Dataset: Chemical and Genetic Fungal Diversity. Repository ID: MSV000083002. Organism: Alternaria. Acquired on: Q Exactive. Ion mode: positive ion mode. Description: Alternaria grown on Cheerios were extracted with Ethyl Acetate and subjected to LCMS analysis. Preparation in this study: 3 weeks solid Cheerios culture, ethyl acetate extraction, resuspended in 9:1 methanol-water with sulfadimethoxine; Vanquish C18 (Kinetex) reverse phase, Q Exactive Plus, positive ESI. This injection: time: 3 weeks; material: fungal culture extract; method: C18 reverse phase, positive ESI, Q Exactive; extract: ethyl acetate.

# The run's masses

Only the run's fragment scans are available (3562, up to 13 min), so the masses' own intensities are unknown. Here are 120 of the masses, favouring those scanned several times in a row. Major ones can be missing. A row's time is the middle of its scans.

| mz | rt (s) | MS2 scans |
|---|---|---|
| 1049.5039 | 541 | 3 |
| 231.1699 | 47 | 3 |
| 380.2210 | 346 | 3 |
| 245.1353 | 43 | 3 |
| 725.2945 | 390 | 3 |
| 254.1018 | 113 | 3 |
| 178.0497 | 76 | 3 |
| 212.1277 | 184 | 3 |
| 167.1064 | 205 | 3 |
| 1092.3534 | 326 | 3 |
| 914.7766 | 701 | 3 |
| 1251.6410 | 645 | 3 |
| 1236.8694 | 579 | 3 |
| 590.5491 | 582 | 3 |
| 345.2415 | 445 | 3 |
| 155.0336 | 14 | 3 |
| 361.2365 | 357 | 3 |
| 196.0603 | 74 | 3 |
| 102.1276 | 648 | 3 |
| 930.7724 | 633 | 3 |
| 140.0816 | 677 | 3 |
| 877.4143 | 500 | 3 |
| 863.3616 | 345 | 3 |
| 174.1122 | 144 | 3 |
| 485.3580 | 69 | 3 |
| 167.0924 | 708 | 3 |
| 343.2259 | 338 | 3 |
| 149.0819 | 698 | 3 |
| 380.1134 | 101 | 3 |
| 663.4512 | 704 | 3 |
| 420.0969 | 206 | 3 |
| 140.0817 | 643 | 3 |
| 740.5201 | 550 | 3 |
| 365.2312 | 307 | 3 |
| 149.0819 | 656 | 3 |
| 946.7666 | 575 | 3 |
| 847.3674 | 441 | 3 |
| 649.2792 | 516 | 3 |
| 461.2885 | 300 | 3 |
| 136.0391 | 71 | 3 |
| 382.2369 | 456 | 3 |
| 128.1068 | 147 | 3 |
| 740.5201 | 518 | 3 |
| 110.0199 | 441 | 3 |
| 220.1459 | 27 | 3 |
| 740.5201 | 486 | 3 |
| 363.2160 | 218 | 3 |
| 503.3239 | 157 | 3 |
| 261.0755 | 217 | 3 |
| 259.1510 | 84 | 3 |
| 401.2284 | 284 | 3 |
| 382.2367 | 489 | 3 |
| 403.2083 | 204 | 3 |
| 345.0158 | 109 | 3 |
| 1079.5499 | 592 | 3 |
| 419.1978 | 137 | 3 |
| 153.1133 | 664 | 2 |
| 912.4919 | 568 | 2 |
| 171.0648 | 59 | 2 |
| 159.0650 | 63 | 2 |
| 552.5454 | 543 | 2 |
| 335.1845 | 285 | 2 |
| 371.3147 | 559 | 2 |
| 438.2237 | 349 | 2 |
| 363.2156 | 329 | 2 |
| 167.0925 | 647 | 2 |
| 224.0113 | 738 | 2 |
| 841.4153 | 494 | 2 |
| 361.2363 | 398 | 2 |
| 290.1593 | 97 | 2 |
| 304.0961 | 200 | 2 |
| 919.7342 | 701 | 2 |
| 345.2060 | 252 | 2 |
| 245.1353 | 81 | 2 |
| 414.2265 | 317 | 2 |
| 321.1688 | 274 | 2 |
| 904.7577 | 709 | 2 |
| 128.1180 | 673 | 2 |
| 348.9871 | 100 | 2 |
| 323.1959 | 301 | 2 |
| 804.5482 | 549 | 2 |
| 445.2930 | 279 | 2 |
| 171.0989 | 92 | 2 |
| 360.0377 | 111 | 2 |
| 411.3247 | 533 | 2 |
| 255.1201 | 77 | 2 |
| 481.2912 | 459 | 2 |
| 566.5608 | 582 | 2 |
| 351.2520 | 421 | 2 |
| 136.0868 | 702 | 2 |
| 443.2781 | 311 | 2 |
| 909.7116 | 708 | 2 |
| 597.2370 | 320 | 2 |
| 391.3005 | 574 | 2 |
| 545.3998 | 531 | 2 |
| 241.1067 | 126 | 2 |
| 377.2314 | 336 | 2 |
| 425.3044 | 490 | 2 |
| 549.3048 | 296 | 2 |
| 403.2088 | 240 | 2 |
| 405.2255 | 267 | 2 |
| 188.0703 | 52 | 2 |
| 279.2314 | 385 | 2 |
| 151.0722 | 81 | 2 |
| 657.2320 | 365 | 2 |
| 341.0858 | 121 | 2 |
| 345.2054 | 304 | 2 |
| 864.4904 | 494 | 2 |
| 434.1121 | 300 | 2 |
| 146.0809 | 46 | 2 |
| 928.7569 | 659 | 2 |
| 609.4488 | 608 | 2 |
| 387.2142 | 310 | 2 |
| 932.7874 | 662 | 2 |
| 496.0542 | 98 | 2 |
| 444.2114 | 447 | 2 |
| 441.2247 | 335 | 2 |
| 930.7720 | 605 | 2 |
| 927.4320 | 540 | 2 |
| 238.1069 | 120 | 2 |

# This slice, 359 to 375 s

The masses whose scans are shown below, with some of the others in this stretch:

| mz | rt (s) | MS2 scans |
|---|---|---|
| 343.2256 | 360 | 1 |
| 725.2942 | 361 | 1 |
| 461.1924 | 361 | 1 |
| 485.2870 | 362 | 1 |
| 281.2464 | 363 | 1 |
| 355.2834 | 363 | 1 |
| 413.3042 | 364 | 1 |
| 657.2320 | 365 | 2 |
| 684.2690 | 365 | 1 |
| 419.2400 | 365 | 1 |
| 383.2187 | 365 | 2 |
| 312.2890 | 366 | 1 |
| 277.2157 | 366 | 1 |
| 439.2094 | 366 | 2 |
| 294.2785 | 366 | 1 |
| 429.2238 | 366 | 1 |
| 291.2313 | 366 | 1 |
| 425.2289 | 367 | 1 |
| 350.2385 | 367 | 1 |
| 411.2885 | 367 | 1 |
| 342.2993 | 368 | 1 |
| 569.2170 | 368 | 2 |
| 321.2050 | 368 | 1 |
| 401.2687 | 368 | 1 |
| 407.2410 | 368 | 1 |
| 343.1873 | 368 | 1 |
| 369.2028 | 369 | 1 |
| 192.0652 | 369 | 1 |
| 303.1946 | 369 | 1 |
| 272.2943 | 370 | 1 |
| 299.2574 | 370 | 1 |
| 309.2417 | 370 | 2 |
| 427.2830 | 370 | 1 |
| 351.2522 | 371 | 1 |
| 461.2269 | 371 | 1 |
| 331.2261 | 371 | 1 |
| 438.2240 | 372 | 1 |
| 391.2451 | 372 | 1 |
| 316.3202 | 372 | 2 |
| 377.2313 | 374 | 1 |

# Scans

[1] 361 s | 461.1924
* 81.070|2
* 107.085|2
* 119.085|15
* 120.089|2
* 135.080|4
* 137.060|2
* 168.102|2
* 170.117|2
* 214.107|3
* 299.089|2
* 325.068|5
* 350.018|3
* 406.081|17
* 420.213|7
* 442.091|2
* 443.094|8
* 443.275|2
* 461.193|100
Tentative composition C26H30NaO6+.

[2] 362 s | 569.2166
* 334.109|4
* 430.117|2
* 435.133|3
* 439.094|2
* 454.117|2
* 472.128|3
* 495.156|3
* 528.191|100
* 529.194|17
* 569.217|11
Tentative composition C31H27FN8NaO+. Another ion of the same compound would help confirm this.
Annotated peaks:
  m/z 528.191 C29H24FN7NaO+
  m/z 569.217 precursor

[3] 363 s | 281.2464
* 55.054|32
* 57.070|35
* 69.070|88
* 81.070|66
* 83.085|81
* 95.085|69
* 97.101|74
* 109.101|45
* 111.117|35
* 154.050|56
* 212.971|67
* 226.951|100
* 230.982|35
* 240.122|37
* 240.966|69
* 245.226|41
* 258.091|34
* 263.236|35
Composition C18H33O2+; not identified further.
Annotated peaks:
  m/z 55.054 C4H7+
  m/z 57.070 C4H9+
  m/z 69.070 C5H9+
  m/z 81.070 C6H9+
  m/z 83.085 C6H11+
  m/z 95.085 C7H11+
  m/z 97.101 C7H13+
  m/z 109.101 C8H13+
  m/z 111.117 C8H15+
  m/z 245.226 C18H29+
  m/z 263.236 C18H31O+

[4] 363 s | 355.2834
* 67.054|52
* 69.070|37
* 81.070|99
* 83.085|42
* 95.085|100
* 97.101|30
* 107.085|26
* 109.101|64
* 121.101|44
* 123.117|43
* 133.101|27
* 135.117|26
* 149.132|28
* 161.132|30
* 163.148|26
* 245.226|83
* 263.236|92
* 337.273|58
Likely formula C21H38O4 ([M+H]+, ion C21H39O4+).
Annotated peaks:
  m/z 67.054 C5H7+
  m/z 69.070 C5H9+
  m/z 81.070 C6H9+
  m/z 83.085 C6H11+
  m/z 95.085 C7H11+
  m/z 97.101 C7H13+
  m/z 107.085 C8H11+
  m/z 109.101 C8H13+
  m/z 121.101 C9H13+
  m/z 123.117 C9H15+
  m/z 133.101 C10H13+
  m/z 135.117 C10H15+
  m/z 149.132 C11H17+
  m/z 161.132 C12H17+
  m/z 163.148 C12H19+
  m/z 245.226 C18H29+
  m/z 263.236 C18H31O+
  m/z 337.273 C21H37O3+

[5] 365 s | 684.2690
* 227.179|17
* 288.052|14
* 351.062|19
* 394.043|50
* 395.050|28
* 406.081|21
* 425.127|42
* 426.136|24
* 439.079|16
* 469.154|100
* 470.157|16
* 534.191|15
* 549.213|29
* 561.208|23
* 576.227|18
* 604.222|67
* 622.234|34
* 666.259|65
Precursor loses H2O to 666.259.

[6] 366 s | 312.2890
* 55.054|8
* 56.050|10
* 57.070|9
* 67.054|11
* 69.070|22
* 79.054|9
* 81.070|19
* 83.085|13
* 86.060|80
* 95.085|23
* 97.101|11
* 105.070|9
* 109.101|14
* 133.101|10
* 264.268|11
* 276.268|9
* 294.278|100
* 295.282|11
A weak lead: SPB 19:2;O2, C19H37NO2, [M+H]+.
Annotated peaks:
  m/z 55.054 C4H7+
  m/z 56.050 C3H6N+
  m/z 57.070 C4H9+
  m/z 67.054 C5H7+
  m/z 69.070 C5H9+
  m/z 79.054 C6H7+
  m/z 81.070 C6H9+
  m/z 83.085 C6H11+
  m/z 86.060 C4H8NO+
  m/z 95.085 C7H11+
  m/z 97.101 C7H13+
  m/z 105.070 C8H9+
  m/z 109.101 C8H13+
  m/z 133.101 C10H13+
  m/z 264.268 C18H34N+
  m/z 276.268 C19H34N+
  m/z 294.278 C19H36NO+

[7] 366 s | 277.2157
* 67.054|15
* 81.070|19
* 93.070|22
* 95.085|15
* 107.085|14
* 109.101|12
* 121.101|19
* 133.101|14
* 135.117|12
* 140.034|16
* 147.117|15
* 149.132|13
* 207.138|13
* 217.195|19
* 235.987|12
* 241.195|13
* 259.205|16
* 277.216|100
Composition C18H29O2+; not identified further. Class: Fatty Acyls.
Annotated peaks:
  m/z 67.054 C5H7+
  m/z 81.070 C6H9+
  m/z 93.070 C7H9+
  m/z 95.085 C7H11+
  m/z 107.085 C8H11+
  m/z 109.101 C8H13+
  m/z 121.101 C9H13+
  m/z 133.101 C10H13+
  m/z 135.117 C10H15+
  m/z 147.117 C11H15+
  m/z 149.132 C11H17+
  m/z 207.138 C13H19O2+
  m/z 217.195 C16H25+
  m/z 241.195 C18H25+
  m/z 259.205 C18H27O+
  m/z 277.216 precursor

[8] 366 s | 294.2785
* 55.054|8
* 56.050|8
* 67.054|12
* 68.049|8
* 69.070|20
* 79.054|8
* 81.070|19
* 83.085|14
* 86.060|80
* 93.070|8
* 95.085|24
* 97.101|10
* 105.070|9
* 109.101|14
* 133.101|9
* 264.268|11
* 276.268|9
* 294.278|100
Appears at about the same time as scan 6, and together they fit one molecule, C19H37NO2, as [M+H]+ there and [M+H-H2O]+ here. So this ion is probably C19H36NO+.
Annotated peaks:
  m/z 55.054 C4H7+
  m/z 56.050 C3H6N+
  m/z 67.054 C5H7+
  m/z 68.049 C4H6N+
  m/z 69.070 C5H9+
  m/z 79.054 C6H7+
  m/z 81.070 C6H9+
  m/z 83.085 C6H11+
  m/z 86.060 C4H8NO+
  m/z 93.070 C7H9+
  m/z 95.085 C7H11+
  m/z 97.101 C7H13+
  m/z 105.070 C8H9+
  m/z 109.101 C8H13+
  m/z 133.101 C10H13+
  m/z 264.268 C18H34N+
  m/z 276.268 C19H34N+
  m/z 294.278 precursor

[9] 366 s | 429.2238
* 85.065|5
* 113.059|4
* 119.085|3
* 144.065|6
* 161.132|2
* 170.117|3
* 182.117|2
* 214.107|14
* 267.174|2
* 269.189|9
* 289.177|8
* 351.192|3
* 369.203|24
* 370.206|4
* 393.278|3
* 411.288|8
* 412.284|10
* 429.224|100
Likely formula C23H34O6 ([M+Na]+, ion C23H34NaO6+). Class: Prenol lipids.
Annotated peaks:
  m/z 85.065 C5H9O+
  m/z 113.059 C6H9O2+
  m/z 119.085 C9H11+
  m/z 161.132 C12H17+
  m/z 267.174 C19H23O+
  m/z 269.189 C19H25O+
  m/z 289.177 C16H26NaO3+
  m/z 351.192 C21H28NaO3+
  m/z 369.203 C21H30NaO4+
  m/z 429.224 precursor

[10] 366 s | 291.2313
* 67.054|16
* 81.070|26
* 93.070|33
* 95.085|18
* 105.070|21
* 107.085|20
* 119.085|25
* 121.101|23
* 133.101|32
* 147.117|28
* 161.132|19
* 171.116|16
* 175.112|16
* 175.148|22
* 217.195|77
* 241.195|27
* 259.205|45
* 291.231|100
Composition C19H31O2+; not identified further.
Annotated peaks:
  m/z 67.054 C5H7+
  m/z 81.070 C6H9+
  m/z 93.070 C7H9+
  m/z 95.085 C7H11+
  m/z 105.070 C8H9+
  m/z 107.085 C8H11+
  m/z 119.085 C9H11+
  m/z 121.101 C9H13+
  m/z 133.101 C10H13+
  m/z 147.117 C11H15+
  m/z 161.132 C12H17+
  m/z 175.112 C12H15O+
  m/z 175.148 C13H19+
  m/z 217.195 C16H25+
  m/z 241.195 C18H25+
  m/z 259.205 C18H27O+
  m/z 291.231 precursor

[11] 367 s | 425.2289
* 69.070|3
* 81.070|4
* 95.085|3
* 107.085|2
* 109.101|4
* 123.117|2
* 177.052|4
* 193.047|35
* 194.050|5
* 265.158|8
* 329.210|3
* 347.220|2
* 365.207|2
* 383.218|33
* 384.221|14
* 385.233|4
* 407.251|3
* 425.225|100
Precursor loses C2H2O to 383.218. Low-mass fragments fit 123.117 C9H15+, 109.101 C8H13+, 107.085 C8H11+, 95.085 C7H11+, 81.070 C6H9+, 69.070 C5H9+.

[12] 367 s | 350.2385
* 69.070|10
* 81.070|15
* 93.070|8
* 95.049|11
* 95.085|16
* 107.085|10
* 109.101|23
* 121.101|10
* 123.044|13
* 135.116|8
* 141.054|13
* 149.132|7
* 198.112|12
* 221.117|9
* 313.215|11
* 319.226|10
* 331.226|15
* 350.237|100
Low-mass fragments fit 149.132 C11H17+, 141.054 C7H9O3+, 135.116 C10H15+, 123.044 C7H7O2+, 121.101 C9H13+, 109.101 C8H13+, 107.085 C8H11+, 95.085 C7H11+, 95.049 C6H7O+, 93.070 C7H9+, 81.070 C6H9+, 69.070 C5H9+.

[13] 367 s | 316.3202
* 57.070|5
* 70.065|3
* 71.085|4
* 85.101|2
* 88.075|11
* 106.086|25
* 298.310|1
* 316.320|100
Composition C19H42NO2+; not identified further.
Annotated peaks:
  m/z 57.070 C4H9+
  m/z 71.085 C5H11+
  m/z 85.101 C6H13+
  m/z 316.320 precursor

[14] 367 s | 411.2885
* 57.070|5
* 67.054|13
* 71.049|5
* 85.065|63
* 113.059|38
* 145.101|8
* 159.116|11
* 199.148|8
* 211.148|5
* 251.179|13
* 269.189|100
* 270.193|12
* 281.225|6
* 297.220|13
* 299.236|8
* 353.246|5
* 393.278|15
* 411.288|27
Composition C27H39O3+; not identified further. Class: Steroids and steroid derivatives.
Annotated peaks:
  m/z 57.070 C4H9+
  m/z 67.054 C5H7+
  m/z 71.049 C4H7O+
  m/z 85.065 C5H9O+
  m/z 113.059 C6H9O2+
  m/z 145.101 C11H13+
  m/z 159.116 C12H15+
  m/z 199.148 C15H19+
  m/z 211.148 C16H19+
  m/z 251.179 C19H23+
  m/z 269.189 C19H25O+
  m/z 281.225 C21H29+
  m/z 297.220 C21H29O+
  m/z 299.236 C21H31O+
  m/z 353.246 C24H33O2+
  m/z 393.278 C27H37O2+
  m/z 411.288 precursor

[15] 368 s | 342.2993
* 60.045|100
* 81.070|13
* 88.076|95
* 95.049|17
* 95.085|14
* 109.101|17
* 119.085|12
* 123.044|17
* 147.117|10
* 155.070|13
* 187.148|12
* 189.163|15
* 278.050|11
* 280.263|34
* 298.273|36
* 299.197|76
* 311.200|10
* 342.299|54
Tentative composition C20H40NO3+. This scan alone may not settle the call.
Annotated peaks:
  m/z 60.045 C2H6NO+
  m/z 81.070 C6H9+
  m/z 88.076 C4H10NO+
  m/z 95.049 C6H7O+
  m/z 95.085 C7H11+
  m/z 109.101 C8H13+
  m/z 119.085 C9H11+
  m/z 123.044 C7H7O2+
  m/z 147.117 C11H15+
  m/z 155.070 C8H11O3+
  m/z 187.148 C14H19+
  m/z 280.263 C18H34NO+
  m/z 298.273 C18H36NO2+
  m/z 342.299 precursor

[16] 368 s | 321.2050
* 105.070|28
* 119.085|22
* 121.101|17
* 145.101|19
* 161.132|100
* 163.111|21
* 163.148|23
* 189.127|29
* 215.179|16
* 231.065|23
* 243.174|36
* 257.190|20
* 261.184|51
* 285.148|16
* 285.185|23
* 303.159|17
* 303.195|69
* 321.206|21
Likely formula C19H28O4 ([M+H]+, ion C19H29O4+).
Annotated peaks:
  m/z 105.070 C8H9+
  m/z 119.085 C9H11+
  m/z 121.101 C9H13+
  m/z 145.101 C11H13+
  m/z 161.132 C12H17+
  m/z 163.111 C11H15O+
  m/z 163.148 C12H19+
  m/z 189.127 C13H17O+
  m/z 215.179 C16H23+
  m/z 243.174 C17H23O+
  m/z 257.190 C18H25O+
  m/z 261.184 C17H25O2+
  m/z 285.185 C19H25O2+
  m/z 303.195 C19H27O3+
  m/z 321.206 precursor

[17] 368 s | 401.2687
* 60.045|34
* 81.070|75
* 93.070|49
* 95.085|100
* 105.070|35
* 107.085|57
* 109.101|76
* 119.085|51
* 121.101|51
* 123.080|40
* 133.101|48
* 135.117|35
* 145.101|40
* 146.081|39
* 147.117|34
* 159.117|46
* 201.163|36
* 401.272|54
Low-mass fragments fit 159.117 C12H15+, 147.117 C11H15+, 146.081 C6H12NO3+, 145.101 C11H13+, 135.117 C10H15+, 133.101 C10H13+, 123.080 C8H11O+, 121.101 C9H13+, 119.085 C9H11+, 109.101 C8H13+, 107.085 C8H11+, 105.070 C8H9+, 95.085 C7H11+, 93.070 C7H9+, 81.070 C6H9+, 60.045 C2H6NO+.

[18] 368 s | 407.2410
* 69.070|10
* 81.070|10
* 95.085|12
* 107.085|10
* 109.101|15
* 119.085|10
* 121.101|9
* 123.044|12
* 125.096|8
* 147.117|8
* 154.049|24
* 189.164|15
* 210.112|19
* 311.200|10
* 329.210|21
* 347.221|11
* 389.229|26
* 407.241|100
Comes out with scan 9, and together they fit one molecule, C23H34O6, as [M+Na]+ there and [M+H]+ here. That would make the ion C23H35O6+.
Annotated peaks:
  m/z 69.070 C5H9+
  m/z 81.070 C6H9+
  m/z 95.085 C7H11+
  m/z 107.085 C8H11+
  m/z 109.101 C8H13+
  m/z 119.085 C9H11+
  m/z 121.101 C9H13+
  m/z 123.044 C7H7O2+
  m/z 125.096 C8H13O+
  m/z 147.117 C11H15+
  m/z 189.164 C14H21+
  m/z 311.200 C21H27O2+
  m/z 329.210 C21H29O3+
  m/z 347.221 C21H31O4+
  m/z 407.241 precursor

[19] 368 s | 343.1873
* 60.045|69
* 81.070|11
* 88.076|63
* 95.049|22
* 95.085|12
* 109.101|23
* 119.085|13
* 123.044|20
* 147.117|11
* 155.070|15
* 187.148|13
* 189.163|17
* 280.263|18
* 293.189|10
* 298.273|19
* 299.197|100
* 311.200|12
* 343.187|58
Elutes with scan 16, and the two masses fit one molecule, C19H28O4, as [M+H]+ there and [M+Na]+ here. So this ion is probably C19H28NaO4+.
Annotated peaks:
  m/z 81.070 C6H9+
  m/z 95.049 C6H7O+
  m/z 95.085 C7H11+
  m/z 109.101 C8H13+
  m/z 119.085 C9H11+
  m/z 123.044 C7H7O2+
  m/z 147.117 C11H15+
  m/z 155.070 C8H11O3+
  m/z 187.148 C14H19+
  m/z 189.163 C14H21+
  m/z 299.197 C18H28NaO2+
  m/z 343.187 precursor

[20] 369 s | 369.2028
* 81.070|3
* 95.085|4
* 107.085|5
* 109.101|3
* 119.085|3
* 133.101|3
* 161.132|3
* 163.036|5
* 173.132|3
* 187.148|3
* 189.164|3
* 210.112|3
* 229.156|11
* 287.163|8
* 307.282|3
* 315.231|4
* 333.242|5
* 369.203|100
Tentative composition C21H30NaO4+.
Annotated peaks:
  m/z 81.070 C6H9+
  m/z 95.085 C7H11+
  m/z 107.085 C8H11+
  m/z 109.101 C8H13+
  m/z 119.085 C9H11+
  m/z 133.101 C10H13+
  m/z 161.132 C12H17+
  m/z 163.036 C7H8NaO3+
  m/z 173.132 C13H17+
  m/z 187.148 C14H19+
  m/z 189.164 C14H21+
  m/z 229.156 C14H22NaO+
  m/z 287.163 C18H23O3+
  m/z 369.203 precursor

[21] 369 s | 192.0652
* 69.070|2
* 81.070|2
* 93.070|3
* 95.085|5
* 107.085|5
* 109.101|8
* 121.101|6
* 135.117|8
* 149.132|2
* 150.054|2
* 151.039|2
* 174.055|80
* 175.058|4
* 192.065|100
Likely formula C10H9NO3 ([M+H]+, ion C10H10NO3+). This scan alone may not settle the call.
Annotated peaks:
  m/z 174.055 C10H8NO2+
  m/z 192.065 precursor

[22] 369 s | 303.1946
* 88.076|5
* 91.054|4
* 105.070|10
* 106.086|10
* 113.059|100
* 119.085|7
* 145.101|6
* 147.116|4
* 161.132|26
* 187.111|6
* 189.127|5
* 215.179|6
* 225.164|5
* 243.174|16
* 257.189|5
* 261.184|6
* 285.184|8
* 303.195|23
Appears at about the same time as scan 16, and the two masses fit one molecule, C19H28O4, as [M+H]+ there and [M+H-H2O]+ here. So this ion is probably C19H27O3+.
Annotated peaks:
  m/z 91.054 C7H7+
  m/z 105.070 C8H9+
  m/z 113.059 C6H9O2+
  m/z 119.085 C9H11+
  m/z 145.101 C11H13+
  m/z 147.116 C11H15+
  m/z 161.132 C12H17+
  m/z 187.111 C13H15O+
  m/z 189.127 C13H17O+
  m/z 215.179 C16H23+
  m/z 225.164 C17H21+
  m/z 243.174 C17H23O+
  m/z 257.189 C18H25O+
  m/z 261.184 C17H25O2+
  m/z 285.184 C19H25O2+
  m/z 303.195 precursor

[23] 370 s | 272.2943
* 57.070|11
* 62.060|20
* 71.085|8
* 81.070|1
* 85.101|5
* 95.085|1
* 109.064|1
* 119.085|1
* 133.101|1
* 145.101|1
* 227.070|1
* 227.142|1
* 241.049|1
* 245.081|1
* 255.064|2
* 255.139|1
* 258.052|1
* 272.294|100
Likely formula C17H37NO ([M+H]+, ion C17H38NO+).
Annotated peaks:
  m/z 57.070 C4H9+
  m/z 62.060 C2H8NO+
  m/z 71.085 C5H11+
  m/z 81.070 C6H9+
  m/z 85.101 C6H13+
  m/z 95.085 C7H11+
  m/z 272.294 precursor
Possible structures for C17H37NO [M+H]+ (probability):
  CCCCCCCCCCCCCC(C)NCCO (in silico) (0.12)
  2-pentadecoxyethanamine, CCCCCCCCCCCCCCCOCCN (0.10)
  none of these (0.78)

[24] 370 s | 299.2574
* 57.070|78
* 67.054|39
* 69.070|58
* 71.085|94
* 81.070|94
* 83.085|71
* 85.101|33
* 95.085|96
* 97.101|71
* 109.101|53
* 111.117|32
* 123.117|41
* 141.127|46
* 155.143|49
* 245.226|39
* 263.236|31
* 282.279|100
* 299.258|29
Likely formula C18H34O3 ([M+H]+, ion C18H35O3+).
Annotated peaks:
  m/z 57.070 C4H9+
  m/z 67.054 C5H7+
  m/z 69.070 C5H9+
  m/z 71.085 C5H11+
  m/z 81.070 C6H9+
  m/z 83.085 C6H11+
  m/z 85.101 C6H13+
  m/z 95.085 C7H11+
  m/z 97.101 C7H13+
  m/z 109.101 C8H13+
  m/z 111.117 C8H15+
  m/z 123.117 C9H15+
  m/z 141.127 C9H17O+
  m/z 155.143 C10H19O+
  m/z 245.226 C18H29+
  m/z 263.236 C18H31O+
  m/z 299.258 precursor
Possible structures for C18H34O3 [M+H]+ (probability):
  9-Oxooctadecanoic acid, CCCCCCCCCC(=O)CCCCCCCC(=O)O (0.46)
  10-Oxooctadecanoic acid, CCCCCCCCC(=O)CCCCCCCCC(=O)O (0.05)
  FA 18:1+1O, CCCCCCCCC1OC1CCCCCCCC(=O)O (0.04)
  none of these (0.45)

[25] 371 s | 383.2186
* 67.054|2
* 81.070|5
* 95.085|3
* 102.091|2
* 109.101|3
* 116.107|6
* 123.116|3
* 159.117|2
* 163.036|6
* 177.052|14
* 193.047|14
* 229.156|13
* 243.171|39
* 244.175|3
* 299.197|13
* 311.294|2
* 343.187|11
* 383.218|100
Likely formula C22H32O4 ([M+Na]+, ion C22H32NaO4+).
Annotated peaks:
  m/z 67.054 C5H7+
  m/z 81.070 C6H9+
  m/z 95.085 C7H11+
  m/z 109.101 C8H13+
  m/z 123.116 C9H15+
  m/z 159.117 C12H15+
  m/z 163.036 C7H8NaO3+
  m/z 177.052 C8H10NaO3+
  m/z 193.047 C8H10NaO4+
  m/z 229.156 C14H22NaO+
  m/z 243.171 C15H24NaO+
  m/z 299.197 C18H28NaO2+
  m/z 343.187 C19H28NaO4+
  m/z 383.218 precursor

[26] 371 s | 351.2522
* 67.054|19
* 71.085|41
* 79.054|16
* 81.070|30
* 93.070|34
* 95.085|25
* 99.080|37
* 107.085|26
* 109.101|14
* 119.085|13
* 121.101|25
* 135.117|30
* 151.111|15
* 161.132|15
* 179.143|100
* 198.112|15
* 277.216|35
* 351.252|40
Composition C21H35O4+; not identified further.
Annotated peaks:
  m/z 67.054 C5H7+
  m/z 71.085 C5H11+
  m/z 79.054 C6H7+
  m/z 81.070 C6H9+
  m/z 93.070 C7H9+
  m/z 95.085 C7H11+
  m/z 99.080 C6H11O+
  m/z 107.085 C8H11+
  m/z 109.101 C8H13+
  m/z 119.085 C9H11+
  m/z 121.101 C9H13+
  m/z 135.117 C10H15+
  m/z 151.111 C10H15O+
  m/z 161.132 C12H17+
  m/z 179.143 C12H19O+
  m/z 277.216 C18H29O2+
  m/z 351.252 precursor

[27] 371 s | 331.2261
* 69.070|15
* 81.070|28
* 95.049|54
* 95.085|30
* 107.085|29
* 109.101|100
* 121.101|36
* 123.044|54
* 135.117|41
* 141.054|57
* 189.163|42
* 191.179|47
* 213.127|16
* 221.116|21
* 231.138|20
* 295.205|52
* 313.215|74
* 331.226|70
Composition C21H31O3+; not identified further.
Annotated peaks:
  m/z 69.070 C5H9+
  m/z 81.070 C6H9+
  m/z 95.049 C6H7O+
  m/z 95.085 C7H11+
  m/z 107.085 C8H11+
  m/z 109.101 C8H13+
  m/z 121.101 C9H13+
  m/z 123.044 C7H7O2+
  m/z 135.117 C10H15+
  m/z 141.054 C7H9O3+
  m/z 189.163 C14H21+
  m/z 191.179 C14H23+
  m/z 213.127 C15H17O+
  m/z 221.116 C13H17O3+
  m/z 231.138 C15H19O2+
  m/z 295.205 C21H27O+
  m/z 313.215 C21H29O2+
  m/z 331.226 precursor

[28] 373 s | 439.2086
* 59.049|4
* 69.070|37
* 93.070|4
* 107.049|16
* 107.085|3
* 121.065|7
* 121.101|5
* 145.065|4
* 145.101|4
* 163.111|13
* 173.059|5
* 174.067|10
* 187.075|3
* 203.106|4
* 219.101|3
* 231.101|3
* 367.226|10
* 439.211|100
Likely formula C26H30O6 ([M+H]+, ion C26H31O6+).
Annotated peaks:
  m/z 59.049 C3H7O+
  m/z 69.070 C5H9+
  m/z 93.070 C7H9+
  m/z 107.049 C7H7O+
  m/z 107.085 C8H11+
  m/z 121.065 C8H9O+
  m/z 121.101 C9H13+
  m/z 145.065 C10H9O+
  m/z 145.101 C11H13+
  m/z 163.111 C11H15O+
  m/z 173.059 C11H9O2+
  m/z 174.067 C11H10O2+•
  m/z 187.075 C12H11O2+
  m/z 203.106 C13H15O2+
  m/z 219.101 C13H15O3+
  m/z 231.101 C14H15O3+
  m/z 367.226 C24H31O3+
  m/z 439.211 precursor
Possible structures for C26H30O6 [M+H]+ (probability):
  CCC(C)C=CC=CC=CC(=O)C=C(O)C1=C2CC3=C(COC(C)C3)C(=O)C2(C)OC1=O (in silico) (0.10)
  none of these (0.90)

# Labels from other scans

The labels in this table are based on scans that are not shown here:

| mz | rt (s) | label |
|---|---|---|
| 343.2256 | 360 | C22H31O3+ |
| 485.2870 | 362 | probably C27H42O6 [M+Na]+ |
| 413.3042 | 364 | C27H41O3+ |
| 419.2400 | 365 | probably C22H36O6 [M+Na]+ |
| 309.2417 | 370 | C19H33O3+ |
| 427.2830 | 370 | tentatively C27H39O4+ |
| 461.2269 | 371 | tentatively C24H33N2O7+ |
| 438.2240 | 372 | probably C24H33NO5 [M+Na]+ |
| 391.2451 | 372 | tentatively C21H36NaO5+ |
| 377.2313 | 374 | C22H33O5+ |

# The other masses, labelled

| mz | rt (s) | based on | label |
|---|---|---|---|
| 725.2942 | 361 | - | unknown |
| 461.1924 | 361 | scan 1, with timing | probably [M+Na]+ of the molecule that gives 439.2094 (C26H30O6) |
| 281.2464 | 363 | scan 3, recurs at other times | C18H33O2+ (perhaps background, or a peak's tail) |
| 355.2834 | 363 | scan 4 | probably C21H38O4 [M+H]+ |
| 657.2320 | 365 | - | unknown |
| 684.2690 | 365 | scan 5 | unknown |
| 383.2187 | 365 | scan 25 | probably C22H32O4 [M+Na]+ |
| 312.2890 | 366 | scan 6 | tentatively SPB 19:2;O2, C19H37NO2 [M+H]+ |
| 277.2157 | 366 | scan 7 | C18H29O2+ |
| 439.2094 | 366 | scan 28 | probably C26H30O6 [M+H]+ |
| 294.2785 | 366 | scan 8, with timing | probably [M+H-H2O]+ of the molecule that gives 312.2890 (tentatively SPB 19:2;O2) |
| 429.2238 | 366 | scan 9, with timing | probably [M+Na]+ of the molecule that gives 407.2410 (C23H34O6) |
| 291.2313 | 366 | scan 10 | C19H31O2+ |
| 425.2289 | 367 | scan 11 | unknown |
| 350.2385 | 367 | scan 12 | unknown |
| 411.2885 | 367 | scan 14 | C27H39O3+ |
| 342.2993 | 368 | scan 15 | tentatively C20H40NO3+ |
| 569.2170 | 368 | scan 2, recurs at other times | tentatively C31H27FN8NaO+ (perhaps background, or a peak's tail) |
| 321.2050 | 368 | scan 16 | probably C19H28O4 [M+H]+ |
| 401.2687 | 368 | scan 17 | unknown |
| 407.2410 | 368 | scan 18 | probably C23H34O6 [M+H]+ |
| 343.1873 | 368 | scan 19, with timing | probably [M+Na]+ of the molecule that gives 321.2050 (C19H28O4) |
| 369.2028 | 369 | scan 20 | tentatively C21H30NaO4+ |
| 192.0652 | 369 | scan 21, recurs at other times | probably C10H9NO3 [M+H]+ (perhaps background, or a peak's tail) |
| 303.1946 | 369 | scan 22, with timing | probably [M+H-H2O]+ of the molecule that gives 321.2050 (C19H28O4) |
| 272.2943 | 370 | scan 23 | probably C17H37NO [M+H]+ |
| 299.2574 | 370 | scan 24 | probably C18H34O3 [M+H]+ |
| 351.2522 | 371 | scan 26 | C21H35O4+ |
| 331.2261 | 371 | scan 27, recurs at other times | C21H31O3+ (perhaps background, or a peak's tail) |
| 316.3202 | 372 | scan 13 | C19H42NO2+ |

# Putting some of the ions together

- At 366 s, 2 masses probably come from one molecule, tentatively SPB 19:2;O2 (C19H37NO2): 312.2890 [M+H]+ and 294.2785 [M+H-H2O]+.
- At 366 s, 2 masses probably come from one molecule, C26H30O6: 439.2094 [M+H]+ and 461.1924 [M+Na]+.
- At 368 s, 3 masses probably come from one molecule, C19H28O4: 321.2050 [M+H]+, 343.1873 [M+Na]+ and 303.1946 [M+H-H2O]+.
- At 368 s, 2 masses probably come from one molecule, C23H34O6: 407.2410 [M+H]+ and 429.2238 [M+Na]+.